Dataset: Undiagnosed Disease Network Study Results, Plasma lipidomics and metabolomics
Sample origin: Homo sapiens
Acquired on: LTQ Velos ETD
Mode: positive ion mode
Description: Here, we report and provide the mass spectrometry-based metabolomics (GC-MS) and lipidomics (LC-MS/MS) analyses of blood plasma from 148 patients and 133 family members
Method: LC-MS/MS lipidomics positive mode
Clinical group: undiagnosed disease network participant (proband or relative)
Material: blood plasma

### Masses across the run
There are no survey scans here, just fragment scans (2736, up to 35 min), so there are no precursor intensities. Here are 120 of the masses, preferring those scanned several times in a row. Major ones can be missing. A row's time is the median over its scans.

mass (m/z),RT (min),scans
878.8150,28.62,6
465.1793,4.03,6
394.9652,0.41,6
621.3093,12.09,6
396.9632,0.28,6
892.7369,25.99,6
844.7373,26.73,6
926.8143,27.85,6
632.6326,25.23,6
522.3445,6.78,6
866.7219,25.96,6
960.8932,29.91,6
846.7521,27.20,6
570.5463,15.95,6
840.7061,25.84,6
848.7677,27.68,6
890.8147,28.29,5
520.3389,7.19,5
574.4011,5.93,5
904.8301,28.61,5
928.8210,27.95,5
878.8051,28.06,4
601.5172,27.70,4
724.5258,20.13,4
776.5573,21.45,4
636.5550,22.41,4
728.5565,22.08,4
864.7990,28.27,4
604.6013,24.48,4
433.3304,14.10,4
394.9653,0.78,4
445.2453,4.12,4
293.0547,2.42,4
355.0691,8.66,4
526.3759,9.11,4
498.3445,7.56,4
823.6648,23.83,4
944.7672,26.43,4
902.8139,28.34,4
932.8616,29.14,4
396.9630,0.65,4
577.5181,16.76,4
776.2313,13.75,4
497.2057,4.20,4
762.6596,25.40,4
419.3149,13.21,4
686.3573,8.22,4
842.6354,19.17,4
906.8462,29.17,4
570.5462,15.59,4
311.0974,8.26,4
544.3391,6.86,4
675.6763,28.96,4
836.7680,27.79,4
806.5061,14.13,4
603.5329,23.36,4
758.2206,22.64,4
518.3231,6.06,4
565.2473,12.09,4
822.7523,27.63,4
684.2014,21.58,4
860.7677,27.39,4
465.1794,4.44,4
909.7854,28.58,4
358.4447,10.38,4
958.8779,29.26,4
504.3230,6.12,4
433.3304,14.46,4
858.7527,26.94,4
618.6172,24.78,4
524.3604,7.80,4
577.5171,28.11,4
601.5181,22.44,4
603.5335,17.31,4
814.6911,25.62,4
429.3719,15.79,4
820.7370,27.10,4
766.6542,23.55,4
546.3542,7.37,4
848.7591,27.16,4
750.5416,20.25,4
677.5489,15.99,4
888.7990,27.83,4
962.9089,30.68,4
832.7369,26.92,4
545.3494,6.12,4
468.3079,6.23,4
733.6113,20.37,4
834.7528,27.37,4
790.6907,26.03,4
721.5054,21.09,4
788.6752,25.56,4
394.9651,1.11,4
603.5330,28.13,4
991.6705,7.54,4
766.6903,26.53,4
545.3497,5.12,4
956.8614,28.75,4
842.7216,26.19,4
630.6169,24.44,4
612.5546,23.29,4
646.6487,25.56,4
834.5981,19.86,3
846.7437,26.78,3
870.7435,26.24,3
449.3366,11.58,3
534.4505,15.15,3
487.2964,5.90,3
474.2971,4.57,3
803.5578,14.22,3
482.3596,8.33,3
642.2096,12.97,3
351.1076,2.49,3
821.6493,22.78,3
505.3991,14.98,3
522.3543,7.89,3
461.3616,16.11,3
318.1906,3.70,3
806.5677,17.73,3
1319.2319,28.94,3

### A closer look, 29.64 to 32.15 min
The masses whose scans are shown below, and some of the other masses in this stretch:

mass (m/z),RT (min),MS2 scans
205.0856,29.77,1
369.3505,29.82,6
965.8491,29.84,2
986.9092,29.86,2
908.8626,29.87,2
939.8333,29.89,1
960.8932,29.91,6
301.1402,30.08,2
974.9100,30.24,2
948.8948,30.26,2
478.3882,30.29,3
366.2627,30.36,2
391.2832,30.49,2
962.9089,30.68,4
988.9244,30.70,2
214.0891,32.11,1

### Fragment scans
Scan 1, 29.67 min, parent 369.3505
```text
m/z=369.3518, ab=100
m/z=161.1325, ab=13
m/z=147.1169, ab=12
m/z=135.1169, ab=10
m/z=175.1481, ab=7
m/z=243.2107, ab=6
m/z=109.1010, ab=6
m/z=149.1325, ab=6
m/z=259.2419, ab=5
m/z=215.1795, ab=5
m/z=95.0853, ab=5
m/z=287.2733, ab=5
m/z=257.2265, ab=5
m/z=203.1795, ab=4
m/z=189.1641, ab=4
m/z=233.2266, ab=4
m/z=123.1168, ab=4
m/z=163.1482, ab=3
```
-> Ion formula C27H45+; adduct and structure open. Estimated probability 1.00.
Peaks:
- 369.3518 = precursor
- 287.2733 = C21H35+ loss of C6H10
- 259.2419 = C19H31+
- 257.2265 = C19H29+
- 243.2107 = C18H27+
- 233.2266 = C17H29+
- 215.1795 = C16H23+
- 203.1795 = C15H23+
- 189.1641 = C14H21+
- 175.1481 = C13H19+
- 163.1482 = C12H19+
- 161.1325 = C12H17+
- 149.1325 = C11H17+
- 147.1169 = C11H15+
- 135.1169 = C10H15+
- 123.1168 = C9H15+
- 109.1010 = C8H13+
- 95.0853 = C7H11+

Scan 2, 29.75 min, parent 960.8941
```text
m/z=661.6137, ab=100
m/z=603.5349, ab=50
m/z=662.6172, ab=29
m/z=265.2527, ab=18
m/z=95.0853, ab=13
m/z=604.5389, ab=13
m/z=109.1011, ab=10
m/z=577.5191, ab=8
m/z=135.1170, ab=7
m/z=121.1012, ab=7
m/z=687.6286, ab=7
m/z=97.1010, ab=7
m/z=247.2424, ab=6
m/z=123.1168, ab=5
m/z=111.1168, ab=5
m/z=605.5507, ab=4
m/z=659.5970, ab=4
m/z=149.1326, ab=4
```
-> Level 3: TG 58:2 | C61H114O6 | [M+NH4]+.
Peaks:
- 687.6286 = C45H83O4+
- 661.6137 = C43H81O4+
- 659.5970 = C43H79O4+
- 605.5507 = C39H73O4+
- 603.5349 = C39H71O4+
- 577.5191 = C37H69O4+
- 265.2527 = C18H33O+
- 247.2424 = C18H31+
- 135.1170 = C10H15+
- 123.1168 = C9H15+
- 121.1012 = C9H13+
- 111.1168 = C8H15+
- 109.1011 = C8H13+
- 97.1010 = C7H13+
- 95.0853 = C7H11+

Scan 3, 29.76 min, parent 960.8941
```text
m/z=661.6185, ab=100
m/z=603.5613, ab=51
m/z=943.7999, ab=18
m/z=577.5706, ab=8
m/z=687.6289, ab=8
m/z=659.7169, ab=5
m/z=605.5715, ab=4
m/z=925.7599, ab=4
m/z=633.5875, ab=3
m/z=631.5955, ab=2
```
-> Ion formula C61H118NO6+; adduct and structure open.

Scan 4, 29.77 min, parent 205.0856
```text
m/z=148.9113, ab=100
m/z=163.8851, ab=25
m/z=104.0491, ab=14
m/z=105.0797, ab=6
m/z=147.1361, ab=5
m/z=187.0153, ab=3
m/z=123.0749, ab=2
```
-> Ion formula C12H13O3+; adduct and structure open. A better scan would help confirm this. Some main peaks are unassigned, so the spectrum may be mixed.

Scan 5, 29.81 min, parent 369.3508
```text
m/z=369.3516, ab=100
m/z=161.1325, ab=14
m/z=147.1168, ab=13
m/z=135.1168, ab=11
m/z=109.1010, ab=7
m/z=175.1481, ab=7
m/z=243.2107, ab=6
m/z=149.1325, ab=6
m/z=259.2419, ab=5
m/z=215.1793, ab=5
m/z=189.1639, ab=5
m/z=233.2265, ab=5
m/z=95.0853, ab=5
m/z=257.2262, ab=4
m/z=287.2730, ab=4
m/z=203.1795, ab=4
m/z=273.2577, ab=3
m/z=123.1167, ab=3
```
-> Ion formula C27H45+; adduct and structure open. Estimated probability 1.00. Likely class: Steroids and steroid derivatives.
Peaks:
- 369.3516 = precursor
- 287.2730 = C21H35+ loss of C6H10
- 273.2577 = C20H33+ loss of C7H12
- 259.2419 = C19H31+
- 257.2262 = C19H29+
- 243.2107 = C18H27+
- 233.2265 = C17H29+
- 215.1793 = C16H23+
- 203.1795 = C15H23+
- 189.1639 = C14H21+
- 175.1481 = C13H19+
- 161.1325 = C12H17+
- 149.1325 = C11H17+
- 147.1168 = C11H15+
- 135.1168 = C10H15+
- 123.1167 = C9H15+
- 109.1010 = C8H13+
- 95.0853 = C7H11+

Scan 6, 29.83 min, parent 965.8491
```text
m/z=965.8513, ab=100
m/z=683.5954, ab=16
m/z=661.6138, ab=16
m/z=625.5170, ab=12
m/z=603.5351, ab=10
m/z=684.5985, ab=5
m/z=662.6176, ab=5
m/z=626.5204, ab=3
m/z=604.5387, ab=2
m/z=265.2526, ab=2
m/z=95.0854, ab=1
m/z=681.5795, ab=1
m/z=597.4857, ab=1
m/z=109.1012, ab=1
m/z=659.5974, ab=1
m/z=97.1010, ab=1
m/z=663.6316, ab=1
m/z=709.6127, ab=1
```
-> Comes out with scan 2, and together they fit one molecule, C61H114O6, as [M+NH4]+ there and [M+Na]+ here. The ion is then C61H114NaO6+.
Peaks:
- 965.8513 = precursor
- 709.6127 = C45H82NaO4+
- 681.5795 = C43H78NaO4+
- 661.6138 = C43H81O4+
- 659.5974 = C43H79O4+
- 625.5170 = C39H70NaO4+
- 603.5351 = C39H71O4+
- 597.4857 = C37H66NaO4+
- 265.2526 = C18H33O+
- 109.1012 = C8H13+
- 97.1010 = C7H13+
- 95.0854 = C7H11+

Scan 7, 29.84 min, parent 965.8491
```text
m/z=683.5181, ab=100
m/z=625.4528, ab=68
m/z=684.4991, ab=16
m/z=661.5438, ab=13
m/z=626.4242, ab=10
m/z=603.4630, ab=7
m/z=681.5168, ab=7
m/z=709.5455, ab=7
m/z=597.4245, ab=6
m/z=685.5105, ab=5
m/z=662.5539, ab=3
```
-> Comes out with scan 2, and the two masses fit one molecule, C61H114O6, as [M+NH4]+ there and [M+Na]+ here. That would make the ion C61H114NaO6+.

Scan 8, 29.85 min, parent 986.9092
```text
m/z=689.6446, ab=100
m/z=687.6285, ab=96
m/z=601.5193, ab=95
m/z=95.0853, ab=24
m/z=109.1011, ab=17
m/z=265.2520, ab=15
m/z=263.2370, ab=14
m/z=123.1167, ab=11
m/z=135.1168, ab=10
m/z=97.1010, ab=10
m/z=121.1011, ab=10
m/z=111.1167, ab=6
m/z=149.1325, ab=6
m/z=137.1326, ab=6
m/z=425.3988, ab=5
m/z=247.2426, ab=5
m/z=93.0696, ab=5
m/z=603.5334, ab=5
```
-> [M+NH4]+ of TG 60:3, C63H116O6 (rule-based lipid annotation).
Peaks:
- 689.6446 = C45H85O4+
- 687.6285 = C45H83O4+
- 603.5334 = C39H71O4+
- 601.5193 = C39H69O4+
- 425.3988 = C27H53O3+
- 265.2520 = C18H33O+
- 263.2370 = C18H31O+
- 247.2426 = C18H31+
- 149.1325 = C11H17+
- 137.1326 = C10H17+
- 135.1168 = C10H15+
- 123.1167 = C9H15+
- 121.1011 = C9H13+
- 111.1167 = C8H15+
- 109.1011 = C8H13+
- 97.1010 = C7H13+
- 95.0853 = C7H11+
- 93.0696 = C7H9+

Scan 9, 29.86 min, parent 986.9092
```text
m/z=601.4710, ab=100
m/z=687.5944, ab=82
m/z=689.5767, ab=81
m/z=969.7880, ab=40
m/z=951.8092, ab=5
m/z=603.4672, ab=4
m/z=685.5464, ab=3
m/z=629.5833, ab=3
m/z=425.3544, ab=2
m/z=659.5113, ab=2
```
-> Best ion formula, uncertain: C63H120NO6+.

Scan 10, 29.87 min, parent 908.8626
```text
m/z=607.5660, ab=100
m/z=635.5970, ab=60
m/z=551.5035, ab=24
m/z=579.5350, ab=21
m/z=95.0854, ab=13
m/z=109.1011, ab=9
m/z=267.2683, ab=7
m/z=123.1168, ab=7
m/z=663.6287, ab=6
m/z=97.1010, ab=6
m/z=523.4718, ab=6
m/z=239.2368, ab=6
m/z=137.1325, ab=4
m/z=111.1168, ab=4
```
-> Lipid: TG 54:0 (C57H110O6, [M+NH4]+). Only the total of carbons and double bonds is known.
Peaks:
- 663.6287 = C43H83O4+
- 635.5970 = C41H79O4+
- 607.5660 = C39H75O4+
- 579.5350 = C37H71O4+
- 551.5035 = C35H67O4+
- 523.4718 = C33H63O4+
- 267.2683 = C18H35O+
- 239.2368 = C16H31O+
- 123.1168 = C9H15+
- 109.1011 = C8H13+
- 97.1010 = C7H13+
- 95.0854 = C7H11+

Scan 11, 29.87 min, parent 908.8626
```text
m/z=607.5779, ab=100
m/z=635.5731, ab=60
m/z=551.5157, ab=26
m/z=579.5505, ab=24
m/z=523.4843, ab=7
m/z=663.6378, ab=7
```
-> Best ion formula, uncertain: C57H114NO6+. A better scan would help confirm this.

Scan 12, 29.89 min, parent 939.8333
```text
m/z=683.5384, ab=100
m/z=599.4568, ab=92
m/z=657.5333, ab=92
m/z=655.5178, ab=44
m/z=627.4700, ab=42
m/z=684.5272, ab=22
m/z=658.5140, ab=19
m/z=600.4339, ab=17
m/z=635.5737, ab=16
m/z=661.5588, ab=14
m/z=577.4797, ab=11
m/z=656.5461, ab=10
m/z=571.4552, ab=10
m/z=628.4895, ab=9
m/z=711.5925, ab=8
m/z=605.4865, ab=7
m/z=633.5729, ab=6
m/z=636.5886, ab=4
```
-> Ion formula C59H112NaO6+; adduct and structure open. A better scan would help confirm this. Some main peaks are unassigned, so the spectrum may be mixed.

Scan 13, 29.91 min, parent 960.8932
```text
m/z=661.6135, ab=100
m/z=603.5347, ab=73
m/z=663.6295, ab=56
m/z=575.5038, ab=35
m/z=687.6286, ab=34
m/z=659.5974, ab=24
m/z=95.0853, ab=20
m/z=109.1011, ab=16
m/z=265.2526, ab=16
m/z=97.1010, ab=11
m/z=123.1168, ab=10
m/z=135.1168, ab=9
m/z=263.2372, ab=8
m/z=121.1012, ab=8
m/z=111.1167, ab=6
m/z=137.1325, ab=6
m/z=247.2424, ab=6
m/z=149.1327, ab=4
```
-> triacylglycerol; TG 58:2; C61H114O6; [M+NH4]+.
Peaks:
- 687.6286 = C45H83O4+
- 663.6295 = C43H83O4+
- 661.6135 = C43H81O4+
- 659.5974 = C43H79O4+
- 603.5347 = C39H71O4+
- 575.5038 = C37H67O4+
- 265.2526 = C18H33O+
- 263.2372 = C18H31O+
- 247.2424 = C18H31+
- 149.1327 = C11H17+
- 137.1325 = C10H17+
- 135.1168 = C10H15+
- 123.1168 = C9H15+
- 121.1012 = C9H13+
- 111.1167 = C8H15+
- 109.1011 = C8H13+
- 97.1010 = C7H13+
- 95.0853 = C7H11+

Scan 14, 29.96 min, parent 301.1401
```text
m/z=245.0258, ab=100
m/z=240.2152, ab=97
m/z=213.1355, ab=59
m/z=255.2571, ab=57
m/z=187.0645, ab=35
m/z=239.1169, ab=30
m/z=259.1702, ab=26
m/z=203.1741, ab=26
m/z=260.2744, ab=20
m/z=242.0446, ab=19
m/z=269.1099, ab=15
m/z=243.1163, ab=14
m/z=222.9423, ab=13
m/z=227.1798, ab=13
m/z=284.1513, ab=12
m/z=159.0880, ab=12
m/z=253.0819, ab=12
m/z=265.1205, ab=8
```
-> Best ion formula, uncertain: C16H22NaO4+. A better scan would help confirm this. Some main peaks are unassigned, so the spectrum may be mixed.

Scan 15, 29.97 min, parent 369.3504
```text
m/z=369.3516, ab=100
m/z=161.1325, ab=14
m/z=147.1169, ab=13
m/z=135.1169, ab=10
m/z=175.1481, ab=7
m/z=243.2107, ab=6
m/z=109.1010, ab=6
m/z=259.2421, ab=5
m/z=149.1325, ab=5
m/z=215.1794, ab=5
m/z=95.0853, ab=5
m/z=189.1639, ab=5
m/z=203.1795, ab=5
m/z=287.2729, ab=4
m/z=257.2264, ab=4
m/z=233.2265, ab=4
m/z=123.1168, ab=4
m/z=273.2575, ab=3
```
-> Ion formula C27H45+; adduct and structure open. Estimated probability 1.00.
Peaks:
- 369.3516 = precursor
- 287.2729 = C21H35+ loss of C6H10
- 273.2575 = C20H33+ loss of C7H12
- 259.2421 = C19H31+
- 257.2264 = C19H29+
- 243.2107 = C18H27+
- 233.2265 = C17H29+
- 215.1794 = C16H23+
- 203.1795 = C15H23+
- 189.1639 = C14H21+
- 175.1481 = C13H19+
- 161.1325 = C12H17+
- 149.1325 = C11H17+
- 147.1169 = C11H15+
- 135.1169 = C10H15+
- 123.1168 = C9H15+
- 109.1010 = C8H13+
- 95.0853 = C7H11+

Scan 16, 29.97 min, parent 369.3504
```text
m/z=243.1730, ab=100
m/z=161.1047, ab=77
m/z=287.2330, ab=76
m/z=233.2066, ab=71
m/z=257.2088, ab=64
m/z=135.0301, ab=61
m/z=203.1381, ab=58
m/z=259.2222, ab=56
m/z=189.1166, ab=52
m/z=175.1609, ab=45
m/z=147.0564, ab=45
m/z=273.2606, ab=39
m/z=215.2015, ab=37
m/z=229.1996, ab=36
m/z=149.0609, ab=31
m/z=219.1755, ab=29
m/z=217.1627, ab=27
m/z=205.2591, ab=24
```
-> Ion formula C27H45+; adduct and structure open. A better scan would help confirm this. Some main peaks are unassigned, so the spectrum may be mixed.

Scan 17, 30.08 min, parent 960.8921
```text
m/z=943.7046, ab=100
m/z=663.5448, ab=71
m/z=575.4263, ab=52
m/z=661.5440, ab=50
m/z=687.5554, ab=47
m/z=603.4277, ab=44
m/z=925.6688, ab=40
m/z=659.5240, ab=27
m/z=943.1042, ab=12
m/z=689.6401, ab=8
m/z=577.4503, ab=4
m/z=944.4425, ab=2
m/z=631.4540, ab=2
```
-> Best ion formula, uncertain: C61H118NO6+. Some main peaks are unassigned, so the spectrum may be mixed.

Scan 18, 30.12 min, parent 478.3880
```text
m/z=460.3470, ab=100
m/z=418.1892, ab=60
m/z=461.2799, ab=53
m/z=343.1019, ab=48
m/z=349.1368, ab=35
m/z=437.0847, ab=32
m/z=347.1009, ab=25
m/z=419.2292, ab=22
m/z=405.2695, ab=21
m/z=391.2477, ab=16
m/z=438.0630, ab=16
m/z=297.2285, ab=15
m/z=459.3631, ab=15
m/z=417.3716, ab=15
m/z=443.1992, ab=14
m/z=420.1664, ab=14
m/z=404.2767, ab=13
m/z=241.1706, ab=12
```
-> Best ion formula, uncertain: C29H52NO4+. Some main peaks are unassigned, so the spectrum may be mixed.

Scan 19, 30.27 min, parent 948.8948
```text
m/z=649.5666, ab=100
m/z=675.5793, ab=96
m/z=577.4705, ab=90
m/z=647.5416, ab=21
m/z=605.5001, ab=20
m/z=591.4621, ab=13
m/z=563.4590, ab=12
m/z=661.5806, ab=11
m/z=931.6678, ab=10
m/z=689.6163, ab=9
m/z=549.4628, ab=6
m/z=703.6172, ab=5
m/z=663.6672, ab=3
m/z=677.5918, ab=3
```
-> Best ion formula, uncertain: C60H118NO6+. Some main peaks are unassigned, so the spectrum may be mixed.

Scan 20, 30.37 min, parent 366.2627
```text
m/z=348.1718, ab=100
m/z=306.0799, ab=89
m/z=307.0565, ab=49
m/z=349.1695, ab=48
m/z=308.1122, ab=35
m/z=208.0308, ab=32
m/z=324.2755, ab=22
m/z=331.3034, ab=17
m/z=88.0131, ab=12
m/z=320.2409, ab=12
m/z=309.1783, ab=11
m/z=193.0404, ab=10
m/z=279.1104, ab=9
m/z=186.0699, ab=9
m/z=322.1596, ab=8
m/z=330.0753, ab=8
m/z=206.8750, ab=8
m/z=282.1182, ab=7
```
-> Best ion formula, uncertain: C21H36NO4+. Some main peaks are unassigned, so the spectrum may be mixed.

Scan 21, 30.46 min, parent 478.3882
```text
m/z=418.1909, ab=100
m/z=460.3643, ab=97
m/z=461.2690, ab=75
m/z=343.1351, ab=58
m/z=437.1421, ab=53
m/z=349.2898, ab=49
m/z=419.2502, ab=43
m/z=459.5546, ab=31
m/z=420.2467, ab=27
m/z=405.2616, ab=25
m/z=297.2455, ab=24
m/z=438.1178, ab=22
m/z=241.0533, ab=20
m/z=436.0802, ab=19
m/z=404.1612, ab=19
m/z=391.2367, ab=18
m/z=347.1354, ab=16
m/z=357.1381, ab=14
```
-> Best ion formula, uncertain: C29H52NO4+. Some main peaks are unassigned, so the spectrum may be mixed.

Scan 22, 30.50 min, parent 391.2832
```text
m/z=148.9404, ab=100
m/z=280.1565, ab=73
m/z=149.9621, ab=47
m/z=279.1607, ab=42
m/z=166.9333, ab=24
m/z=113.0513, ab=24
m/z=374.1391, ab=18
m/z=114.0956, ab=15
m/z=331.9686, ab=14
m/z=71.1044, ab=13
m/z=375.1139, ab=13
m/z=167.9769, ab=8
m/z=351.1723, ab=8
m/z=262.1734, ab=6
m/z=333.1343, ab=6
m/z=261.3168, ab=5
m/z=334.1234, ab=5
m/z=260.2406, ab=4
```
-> Best ion formula, uncertain: C24H39O4+. A better scan would help confirm this. Some main peaks are unassigned, so the spectrum may be mixed.

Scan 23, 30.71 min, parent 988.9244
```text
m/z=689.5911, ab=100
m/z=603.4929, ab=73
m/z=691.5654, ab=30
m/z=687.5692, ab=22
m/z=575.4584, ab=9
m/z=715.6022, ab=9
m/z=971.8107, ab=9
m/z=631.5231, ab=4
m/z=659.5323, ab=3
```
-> Best ion formula, uncertain: C63H122NO6+. Some main peaks are unassigned, so the spectrum may be mixed.

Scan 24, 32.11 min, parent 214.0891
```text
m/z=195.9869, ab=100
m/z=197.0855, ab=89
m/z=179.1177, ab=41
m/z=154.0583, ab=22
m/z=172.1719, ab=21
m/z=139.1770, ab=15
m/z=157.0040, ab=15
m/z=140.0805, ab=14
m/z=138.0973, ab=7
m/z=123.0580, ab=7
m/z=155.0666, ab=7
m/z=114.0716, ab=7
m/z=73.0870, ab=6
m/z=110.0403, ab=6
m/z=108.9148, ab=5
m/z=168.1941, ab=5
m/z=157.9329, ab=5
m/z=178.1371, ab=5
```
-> Best ion formula, uncertain: C10H16NO2S+. Some main peaks are unassigned, so the spectrum may be mixed.

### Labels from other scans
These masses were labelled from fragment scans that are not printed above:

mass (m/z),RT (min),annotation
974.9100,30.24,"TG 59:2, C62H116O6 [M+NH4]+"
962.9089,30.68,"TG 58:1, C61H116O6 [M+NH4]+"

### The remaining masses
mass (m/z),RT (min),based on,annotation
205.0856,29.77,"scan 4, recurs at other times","probably C12H13O3+ (the spectrum may be mixed) (perhaps background, or a peak's tail)"
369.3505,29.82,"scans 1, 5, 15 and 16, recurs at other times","C27H45+ (perhaps background, or a peak's tail)"
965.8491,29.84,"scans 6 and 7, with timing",probably [M+Na]+ of the molecule that gives 960.8932 (TG 58:2)
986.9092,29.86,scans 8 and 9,"TG 60:3, C63H116O6 [M+NH4]+"
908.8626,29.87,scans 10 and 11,"TG 54:0, C57H110O6 [M+NH4]+"
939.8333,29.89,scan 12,probably C59H112NaO6+ (the spectrum may be mixed)
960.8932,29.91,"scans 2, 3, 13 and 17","TG 58:2, C61H114O6 [M+NH4]+"
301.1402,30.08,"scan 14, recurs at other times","tentatively C16H22NaO4+ (the spectrum may be mixed) (perhaps background, or a peak's tail)"
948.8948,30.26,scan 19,tentatively C60H118NO6+ (the spectrum may be mixed)
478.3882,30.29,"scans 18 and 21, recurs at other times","tentatively C29H52NO4+ (the spectrum may be mixed) (perhaps background, or a peak's tail)"
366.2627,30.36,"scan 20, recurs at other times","tentatively C21H36NO4+ (the spectrum may be mixed) (perhaps background, or a peak's tail)"
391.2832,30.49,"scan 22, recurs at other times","tentatively C24H39O4+ (the spectrum may be mixed) (perhaps background, or a peak's tail)"
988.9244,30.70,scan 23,tentatively C63H122NO6+ (the spectrum may be mixed)
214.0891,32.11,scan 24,tentatively C10H16NO2S+ (the spectrum may be mixed)

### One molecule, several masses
- At 29.91 min, 2 masses probably come from one molecule, TG 58:2 (C61H114O6): 960.8932 [M+NH4]+ and 965.8491 [M+Na]+.